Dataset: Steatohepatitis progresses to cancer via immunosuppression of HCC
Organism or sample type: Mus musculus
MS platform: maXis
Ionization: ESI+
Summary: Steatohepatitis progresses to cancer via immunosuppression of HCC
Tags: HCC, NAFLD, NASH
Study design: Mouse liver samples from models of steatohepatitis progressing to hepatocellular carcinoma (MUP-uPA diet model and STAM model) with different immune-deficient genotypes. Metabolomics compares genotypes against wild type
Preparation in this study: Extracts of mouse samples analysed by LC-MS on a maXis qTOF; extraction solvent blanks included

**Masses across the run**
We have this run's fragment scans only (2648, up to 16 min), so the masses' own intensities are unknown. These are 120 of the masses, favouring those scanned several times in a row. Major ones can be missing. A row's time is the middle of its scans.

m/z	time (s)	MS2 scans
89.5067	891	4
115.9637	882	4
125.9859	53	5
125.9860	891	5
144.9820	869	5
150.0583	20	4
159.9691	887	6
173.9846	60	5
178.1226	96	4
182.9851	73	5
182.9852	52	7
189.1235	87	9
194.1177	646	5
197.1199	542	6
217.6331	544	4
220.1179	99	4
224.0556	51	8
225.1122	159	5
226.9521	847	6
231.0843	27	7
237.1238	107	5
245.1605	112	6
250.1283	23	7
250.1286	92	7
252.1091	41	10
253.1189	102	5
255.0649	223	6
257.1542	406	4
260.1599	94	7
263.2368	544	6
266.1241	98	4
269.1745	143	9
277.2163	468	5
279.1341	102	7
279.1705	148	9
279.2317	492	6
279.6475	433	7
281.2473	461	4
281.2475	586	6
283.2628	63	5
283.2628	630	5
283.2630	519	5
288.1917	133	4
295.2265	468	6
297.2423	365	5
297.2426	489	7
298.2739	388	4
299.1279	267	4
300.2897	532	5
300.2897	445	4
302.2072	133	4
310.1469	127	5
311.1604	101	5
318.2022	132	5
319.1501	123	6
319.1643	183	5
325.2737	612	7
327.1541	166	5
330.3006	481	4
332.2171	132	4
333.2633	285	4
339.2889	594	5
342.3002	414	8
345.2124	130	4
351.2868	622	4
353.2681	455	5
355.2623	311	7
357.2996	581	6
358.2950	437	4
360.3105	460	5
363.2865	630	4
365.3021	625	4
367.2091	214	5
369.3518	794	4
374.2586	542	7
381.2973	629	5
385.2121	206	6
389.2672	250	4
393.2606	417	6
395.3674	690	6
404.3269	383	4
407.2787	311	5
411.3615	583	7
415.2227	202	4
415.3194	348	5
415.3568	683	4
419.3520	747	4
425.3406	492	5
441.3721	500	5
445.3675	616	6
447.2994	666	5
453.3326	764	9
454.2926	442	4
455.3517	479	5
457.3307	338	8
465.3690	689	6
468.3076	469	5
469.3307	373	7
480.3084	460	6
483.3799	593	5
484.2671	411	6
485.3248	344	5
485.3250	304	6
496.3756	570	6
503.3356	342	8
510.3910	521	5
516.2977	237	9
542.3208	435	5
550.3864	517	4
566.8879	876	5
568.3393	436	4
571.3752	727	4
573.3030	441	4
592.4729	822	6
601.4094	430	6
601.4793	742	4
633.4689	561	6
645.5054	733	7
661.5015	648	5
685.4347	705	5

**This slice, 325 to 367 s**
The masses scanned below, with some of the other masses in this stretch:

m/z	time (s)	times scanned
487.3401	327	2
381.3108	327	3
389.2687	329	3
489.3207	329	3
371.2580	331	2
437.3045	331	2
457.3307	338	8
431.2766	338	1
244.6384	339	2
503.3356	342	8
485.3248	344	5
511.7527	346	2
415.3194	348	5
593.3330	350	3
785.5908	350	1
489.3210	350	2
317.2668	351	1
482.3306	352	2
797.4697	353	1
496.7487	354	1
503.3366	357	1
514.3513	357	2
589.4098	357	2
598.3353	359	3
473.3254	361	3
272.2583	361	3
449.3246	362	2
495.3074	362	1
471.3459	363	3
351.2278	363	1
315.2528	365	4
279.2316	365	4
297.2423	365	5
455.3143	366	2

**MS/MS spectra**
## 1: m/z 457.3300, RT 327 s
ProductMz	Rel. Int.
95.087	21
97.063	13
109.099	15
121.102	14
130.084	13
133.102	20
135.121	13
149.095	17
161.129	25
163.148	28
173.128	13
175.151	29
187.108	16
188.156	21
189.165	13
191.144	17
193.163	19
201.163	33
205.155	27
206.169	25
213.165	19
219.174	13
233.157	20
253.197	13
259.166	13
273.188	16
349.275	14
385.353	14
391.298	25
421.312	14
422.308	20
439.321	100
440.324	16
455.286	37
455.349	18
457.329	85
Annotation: Best ion formula, uncertain: C29H45O4+.

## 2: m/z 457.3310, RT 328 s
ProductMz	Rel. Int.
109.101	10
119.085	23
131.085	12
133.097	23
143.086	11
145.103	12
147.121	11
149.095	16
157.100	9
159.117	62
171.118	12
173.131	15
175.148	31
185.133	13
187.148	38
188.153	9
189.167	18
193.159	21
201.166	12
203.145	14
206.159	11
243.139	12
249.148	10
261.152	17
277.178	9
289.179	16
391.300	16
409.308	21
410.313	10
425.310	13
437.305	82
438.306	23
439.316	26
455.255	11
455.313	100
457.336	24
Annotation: Ion C29H45O4+, likely [M+H]+ of C29H44O4; structure open.

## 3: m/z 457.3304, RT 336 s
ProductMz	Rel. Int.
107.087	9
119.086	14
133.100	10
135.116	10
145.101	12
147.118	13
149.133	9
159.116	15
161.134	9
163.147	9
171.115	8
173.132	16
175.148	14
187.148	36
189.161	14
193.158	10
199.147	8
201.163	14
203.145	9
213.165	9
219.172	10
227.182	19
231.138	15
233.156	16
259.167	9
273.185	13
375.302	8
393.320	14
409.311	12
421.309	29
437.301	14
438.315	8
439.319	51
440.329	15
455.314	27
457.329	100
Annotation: Composition C29H45O4+; not identified further.
Peaks: 457.329 precursor | 440.329 C29H44O3+• | 439.319 C29H43O3+ (H2O lost) | 421.309 C29H41O2+ (2 H2O lost) | 273.185 C18H25O2+ (C11H20O2 lost) | 231.138 C15H19O2+ | 201.163 C15H21+ | 199.147 C15H19+ | 193.158 C13H21O+ | 187.148 C14H19+ | 175.148 C13H19+ | 173.132 C13H17+ | 159.116 C12H15+ | 149.133 C11H17+ | 145.101 C11H13+ | 135.116 C10H15+ | 133.100 C10H13+ | 119.086 C9H11+

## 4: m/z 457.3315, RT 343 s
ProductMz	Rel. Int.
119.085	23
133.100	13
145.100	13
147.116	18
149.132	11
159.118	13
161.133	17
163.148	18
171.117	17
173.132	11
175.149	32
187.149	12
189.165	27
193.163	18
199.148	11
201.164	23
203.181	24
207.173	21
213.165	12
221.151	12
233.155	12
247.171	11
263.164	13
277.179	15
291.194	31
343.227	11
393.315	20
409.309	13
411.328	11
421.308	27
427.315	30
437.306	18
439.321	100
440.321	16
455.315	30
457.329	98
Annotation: Composition C29H45O4+; not identified further.
Peaks: 457.329 precursor | 439.321 C29H43O3+ (H2O lost) | 421.308 C29H41O2+ (2 H2O lost) | 409.309 C28H41O2+ (CH4O2 lost) | 393.315 C28H41O+ (CH2O2 + H2O lost) | 343.227 C22H31O3+ (C7H14O lost) | 277.179 C17H25O3+ (C12H20O lost) | 263.164 C16H23O3+ (C13H22O lost) | 207.173 C14H23O+ | 201.164 C15H21+ | 199.148 C15H19+ | 173.132 C13H17+ | 171.117 C13H15+ | 163.148 C12H19+ | 149.132 C11H17+ | 147.116 C11H15+ | 145.100 C11H13+ | 133.100 C10H13+ | 119.085 C9H11+

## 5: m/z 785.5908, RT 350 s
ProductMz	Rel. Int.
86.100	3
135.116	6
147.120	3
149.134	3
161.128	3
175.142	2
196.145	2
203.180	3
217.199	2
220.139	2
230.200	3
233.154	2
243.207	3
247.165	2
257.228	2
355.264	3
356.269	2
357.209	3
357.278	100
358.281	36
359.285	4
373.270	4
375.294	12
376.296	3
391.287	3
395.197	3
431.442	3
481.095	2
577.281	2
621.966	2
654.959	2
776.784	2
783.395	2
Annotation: Composition C48H81O8+; not identified further.
Peaks: 357.278 C24H37O2+ | 135.116 C10H15+

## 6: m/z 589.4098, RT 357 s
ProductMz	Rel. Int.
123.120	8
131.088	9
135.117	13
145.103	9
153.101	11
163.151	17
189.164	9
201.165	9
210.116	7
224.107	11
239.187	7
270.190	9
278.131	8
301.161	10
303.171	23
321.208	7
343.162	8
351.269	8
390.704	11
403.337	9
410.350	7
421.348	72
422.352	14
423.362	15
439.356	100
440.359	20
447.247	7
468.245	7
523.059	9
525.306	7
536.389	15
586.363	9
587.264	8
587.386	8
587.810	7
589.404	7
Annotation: Best ion formula, uncertain: C35H57O7+. A better scan would help confirm this.

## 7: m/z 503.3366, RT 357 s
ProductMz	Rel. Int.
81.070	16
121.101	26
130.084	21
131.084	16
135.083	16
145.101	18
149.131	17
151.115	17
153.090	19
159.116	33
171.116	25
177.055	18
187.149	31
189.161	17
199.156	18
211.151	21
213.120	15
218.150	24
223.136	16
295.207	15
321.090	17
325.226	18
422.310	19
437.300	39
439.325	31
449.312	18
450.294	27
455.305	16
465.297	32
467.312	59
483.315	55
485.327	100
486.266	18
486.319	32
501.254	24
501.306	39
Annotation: Composition C30H47O6+; not identified further.

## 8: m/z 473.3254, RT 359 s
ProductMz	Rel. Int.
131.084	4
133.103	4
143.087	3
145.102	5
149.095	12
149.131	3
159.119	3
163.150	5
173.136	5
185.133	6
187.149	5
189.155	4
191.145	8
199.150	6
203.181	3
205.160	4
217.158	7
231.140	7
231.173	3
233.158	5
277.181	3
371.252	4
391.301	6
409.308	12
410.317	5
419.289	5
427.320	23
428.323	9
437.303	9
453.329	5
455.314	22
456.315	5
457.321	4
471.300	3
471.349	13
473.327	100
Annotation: Composition C29H45O5+; not identified further. A better scan would help confirm this.

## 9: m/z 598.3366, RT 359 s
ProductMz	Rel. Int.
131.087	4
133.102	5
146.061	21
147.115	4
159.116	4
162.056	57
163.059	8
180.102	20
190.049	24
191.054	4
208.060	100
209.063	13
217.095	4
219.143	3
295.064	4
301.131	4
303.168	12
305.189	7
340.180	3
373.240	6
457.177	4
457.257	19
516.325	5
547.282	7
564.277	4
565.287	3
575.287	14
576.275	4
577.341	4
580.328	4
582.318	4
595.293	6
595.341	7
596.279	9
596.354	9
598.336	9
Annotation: Best ion formula, uncertain: C34H48NO8+.
Peaks: 598.336 precursor | 580.328 C34H46NO7+ (H2O lost) | 457.257 C27H37O6+ (C7H11NO2 lost) | 305.189 C22H25O+ | 208.060 C10H10NO4+ | 190.049 C10H8NO3+ | 180.102 C10H14NO2+ | 146.061 C9H8NO+ | 133.102 C10H13+

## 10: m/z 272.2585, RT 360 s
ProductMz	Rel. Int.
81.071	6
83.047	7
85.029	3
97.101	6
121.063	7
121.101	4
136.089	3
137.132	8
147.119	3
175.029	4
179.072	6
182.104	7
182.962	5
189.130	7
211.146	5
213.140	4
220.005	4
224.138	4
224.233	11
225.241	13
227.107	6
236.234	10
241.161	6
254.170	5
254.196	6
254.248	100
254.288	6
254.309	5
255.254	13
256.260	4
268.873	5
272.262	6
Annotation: Ion C16H34NO2+, likely [M+H]+ of C16H33NO2; structure open.
Peaks: 254.248 C16H32NO+ (H2O lost) | 137.132 C10H17+ | 121.101 C9H13+ | 97.101 C7H13+ (C9H21NO2 lost) | 81.071 C6H9+

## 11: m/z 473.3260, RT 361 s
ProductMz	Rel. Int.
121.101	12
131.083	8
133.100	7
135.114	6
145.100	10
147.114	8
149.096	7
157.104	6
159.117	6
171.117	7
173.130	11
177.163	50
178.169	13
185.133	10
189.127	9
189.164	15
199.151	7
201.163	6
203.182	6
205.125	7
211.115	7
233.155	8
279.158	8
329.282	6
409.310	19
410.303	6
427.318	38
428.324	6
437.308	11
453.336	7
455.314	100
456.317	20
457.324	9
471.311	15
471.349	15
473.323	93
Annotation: Composition C29H45O5+; not identified further.
Peaks: 473.323 precursor | 455.314 C29H43O4+ (H2O lost) | 427.318 C28H43O3+ (CH2O2 lost) | 409.310 C28H41O2+ (CH2O2 + H2O lost) | 329.282 C23H37O+ (C6H8O4 lost) | 279.158 C16H23O4+ (C13H22O lost) | 201.163 C15H21+ | 189.164 C14H21+ | 189.127 C13H17O+ | 185.133 C14H17+ | 177.163 C13H21+ | 171.117 C13H15+ | 159.117 C12H15+ | 149.096 C10H13O+ | 133.100 C10H13+ | 121.101 C9H13+

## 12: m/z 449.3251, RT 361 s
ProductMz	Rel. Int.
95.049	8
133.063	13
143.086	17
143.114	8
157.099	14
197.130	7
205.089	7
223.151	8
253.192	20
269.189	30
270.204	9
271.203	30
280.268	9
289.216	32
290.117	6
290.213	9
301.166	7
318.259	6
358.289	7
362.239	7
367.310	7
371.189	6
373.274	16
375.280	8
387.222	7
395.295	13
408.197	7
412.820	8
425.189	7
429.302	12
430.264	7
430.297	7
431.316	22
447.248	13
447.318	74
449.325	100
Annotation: Best ion formula, uncertain: C27H45O5+.

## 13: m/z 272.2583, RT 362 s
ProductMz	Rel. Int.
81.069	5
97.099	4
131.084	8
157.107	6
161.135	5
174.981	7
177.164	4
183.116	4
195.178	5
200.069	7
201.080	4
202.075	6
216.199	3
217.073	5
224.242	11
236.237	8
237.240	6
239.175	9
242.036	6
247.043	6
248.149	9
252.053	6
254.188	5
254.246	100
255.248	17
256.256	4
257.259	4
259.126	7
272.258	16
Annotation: Ion C16H34NO2+, likely [M+H]+ of C16H33NO2; structure open.
Peaks: 272.258 precursor | 254.246 C16H32NO+ (H2O lost) | 236.237 C16H30N+ (2 H2O lost) | 81.069 C6H9+

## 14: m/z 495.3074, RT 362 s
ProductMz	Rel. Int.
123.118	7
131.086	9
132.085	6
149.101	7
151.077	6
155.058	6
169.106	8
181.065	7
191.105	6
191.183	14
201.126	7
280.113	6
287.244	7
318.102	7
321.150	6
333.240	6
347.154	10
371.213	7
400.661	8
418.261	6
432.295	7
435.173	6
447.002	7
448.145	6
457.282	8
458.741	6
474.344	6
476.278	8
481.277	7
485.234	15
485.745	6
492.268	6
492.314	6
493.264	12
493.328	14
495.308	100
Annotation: Composition C29H44NaO5+; not identified further. This ion alone may not settle the call.

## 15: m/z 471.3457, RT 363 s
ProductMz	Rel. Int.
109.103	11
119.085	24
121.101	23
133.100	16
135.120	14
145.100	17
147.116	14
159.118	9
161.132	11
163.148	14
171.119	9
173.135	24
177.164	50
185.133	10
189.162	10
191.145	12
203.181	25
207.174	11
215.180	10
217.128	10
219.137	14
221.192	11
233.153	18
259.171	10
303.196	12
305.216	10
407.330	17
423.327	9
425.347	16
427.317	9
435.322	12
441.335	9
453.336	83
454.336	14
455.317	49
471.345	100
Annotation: Ion C30H47O4+, likely [M+H]+ of C30H46O4; structure open. A better scan would help confirm this.
Peaks: 471.345 precursor | 453.336 C30H45O3+ (H2O lost) | 441.335 C29H45O3+ (CH2O lost) | 407.330 C29H43O+ (CH2O2 + H2O lost) | 233.153 C15H21O2+ | 219.137 C14H19O2+ | 215.180 C16H23+ | 207.174 C14H23O+ | 185.133 C14H17+ | 177.164 C13H21+ | 163.148 C12H19+ | 161.132 C12H17+ | 147.116 C11H15+ | 133.100 C10H13+ | 121.101 C9H13+ | 119.085 C9H11+
Chance of each structure for C30H46O4 [M+H]+: enoxolone, CC1(C(=O)O)CCC2(C)CCC3(C)C(=CC(=O)C4C5(C)CCC(O)C(C)(C)C5CCC43C)C2C1, p=40% | C=C(C)C1CCC2(C(=O)O)CCC3(C)C(CCC4C5(C)CCC(=O)C(C)(C)C5C(O)CC43C)C12, p=5% | CC1CCC2(C(=O)O)CCC3(C=O)C(=CCC4C5(C)CCC(O)C(C)(C)C5CCC43C)C2C1C, p=4% | Lantanolic acid, CC1(C)CCC2(C(=O)O)CCC3(C)C(=CCC4C56CCC(O)(OC5)C(C)(C)C6CCC43C)C2C1, p=4% | Zizyberanalic acid, C=C(C)C1CCC2(C(=O)O)CCC3(C)C(CCC4C5(C)C(C=O)C(O)C(C)(C)C5CCC43C)C12, p=3% | other, p=44%

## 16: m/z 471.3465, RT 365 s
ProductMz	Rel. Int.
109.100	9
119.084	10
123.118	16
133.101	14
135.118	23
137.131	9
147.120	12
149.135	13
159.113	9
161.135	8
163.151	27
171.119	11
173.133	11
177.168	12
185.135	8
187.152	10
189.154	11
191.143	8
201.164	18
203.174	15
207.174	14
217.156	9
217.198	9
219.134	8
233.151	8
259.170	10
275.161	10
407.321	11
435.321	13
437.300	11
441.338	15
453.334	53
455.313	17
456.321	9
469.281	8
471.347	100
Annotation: Composition C30H47O4+; not identified further.

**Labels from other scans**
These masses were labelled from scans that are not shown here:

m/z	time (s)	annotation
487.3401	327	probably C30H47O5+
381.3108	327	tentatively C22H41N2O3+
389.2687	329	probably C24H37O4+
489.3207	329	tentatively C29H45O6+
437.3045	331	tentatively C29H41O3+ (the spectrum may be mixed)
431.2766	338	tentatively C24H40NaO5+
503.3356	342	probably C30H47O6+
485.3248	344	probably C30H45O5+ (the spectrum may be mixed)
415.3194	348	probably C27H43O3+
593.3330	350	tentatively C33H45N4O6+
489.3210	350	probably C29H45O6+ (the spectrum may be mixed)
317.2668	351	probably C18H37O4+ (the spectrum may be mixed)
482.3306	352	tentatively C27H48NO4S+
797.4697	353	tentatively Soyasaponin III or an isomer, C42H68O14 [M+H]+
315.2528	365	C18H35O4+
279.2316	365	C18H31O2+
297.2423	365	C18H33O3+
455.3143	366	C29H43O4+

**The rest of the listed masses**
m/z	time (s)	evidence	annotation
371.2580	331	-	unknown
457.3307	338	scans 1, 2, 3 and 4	probably C29H44O4 [M+H]+
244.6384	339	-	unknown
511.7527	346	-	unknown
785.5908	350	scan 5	C48H81O8+
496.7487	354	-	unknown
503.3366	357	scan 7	probably C30H47O6+
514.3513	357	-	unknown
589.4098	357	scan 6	tentatively C35H57O7+
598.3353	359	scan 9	tentatively C34H48NO8+
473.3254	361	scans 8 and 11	probably C29H45O5+
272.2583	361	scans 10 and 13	probably C16H33NO2 [M+H]+
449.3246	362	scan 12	tentatively C27H45O5+
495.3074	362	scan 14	probably C29H44NaO5+
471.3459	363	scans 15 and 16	probably C30H46O4 [M+H]+
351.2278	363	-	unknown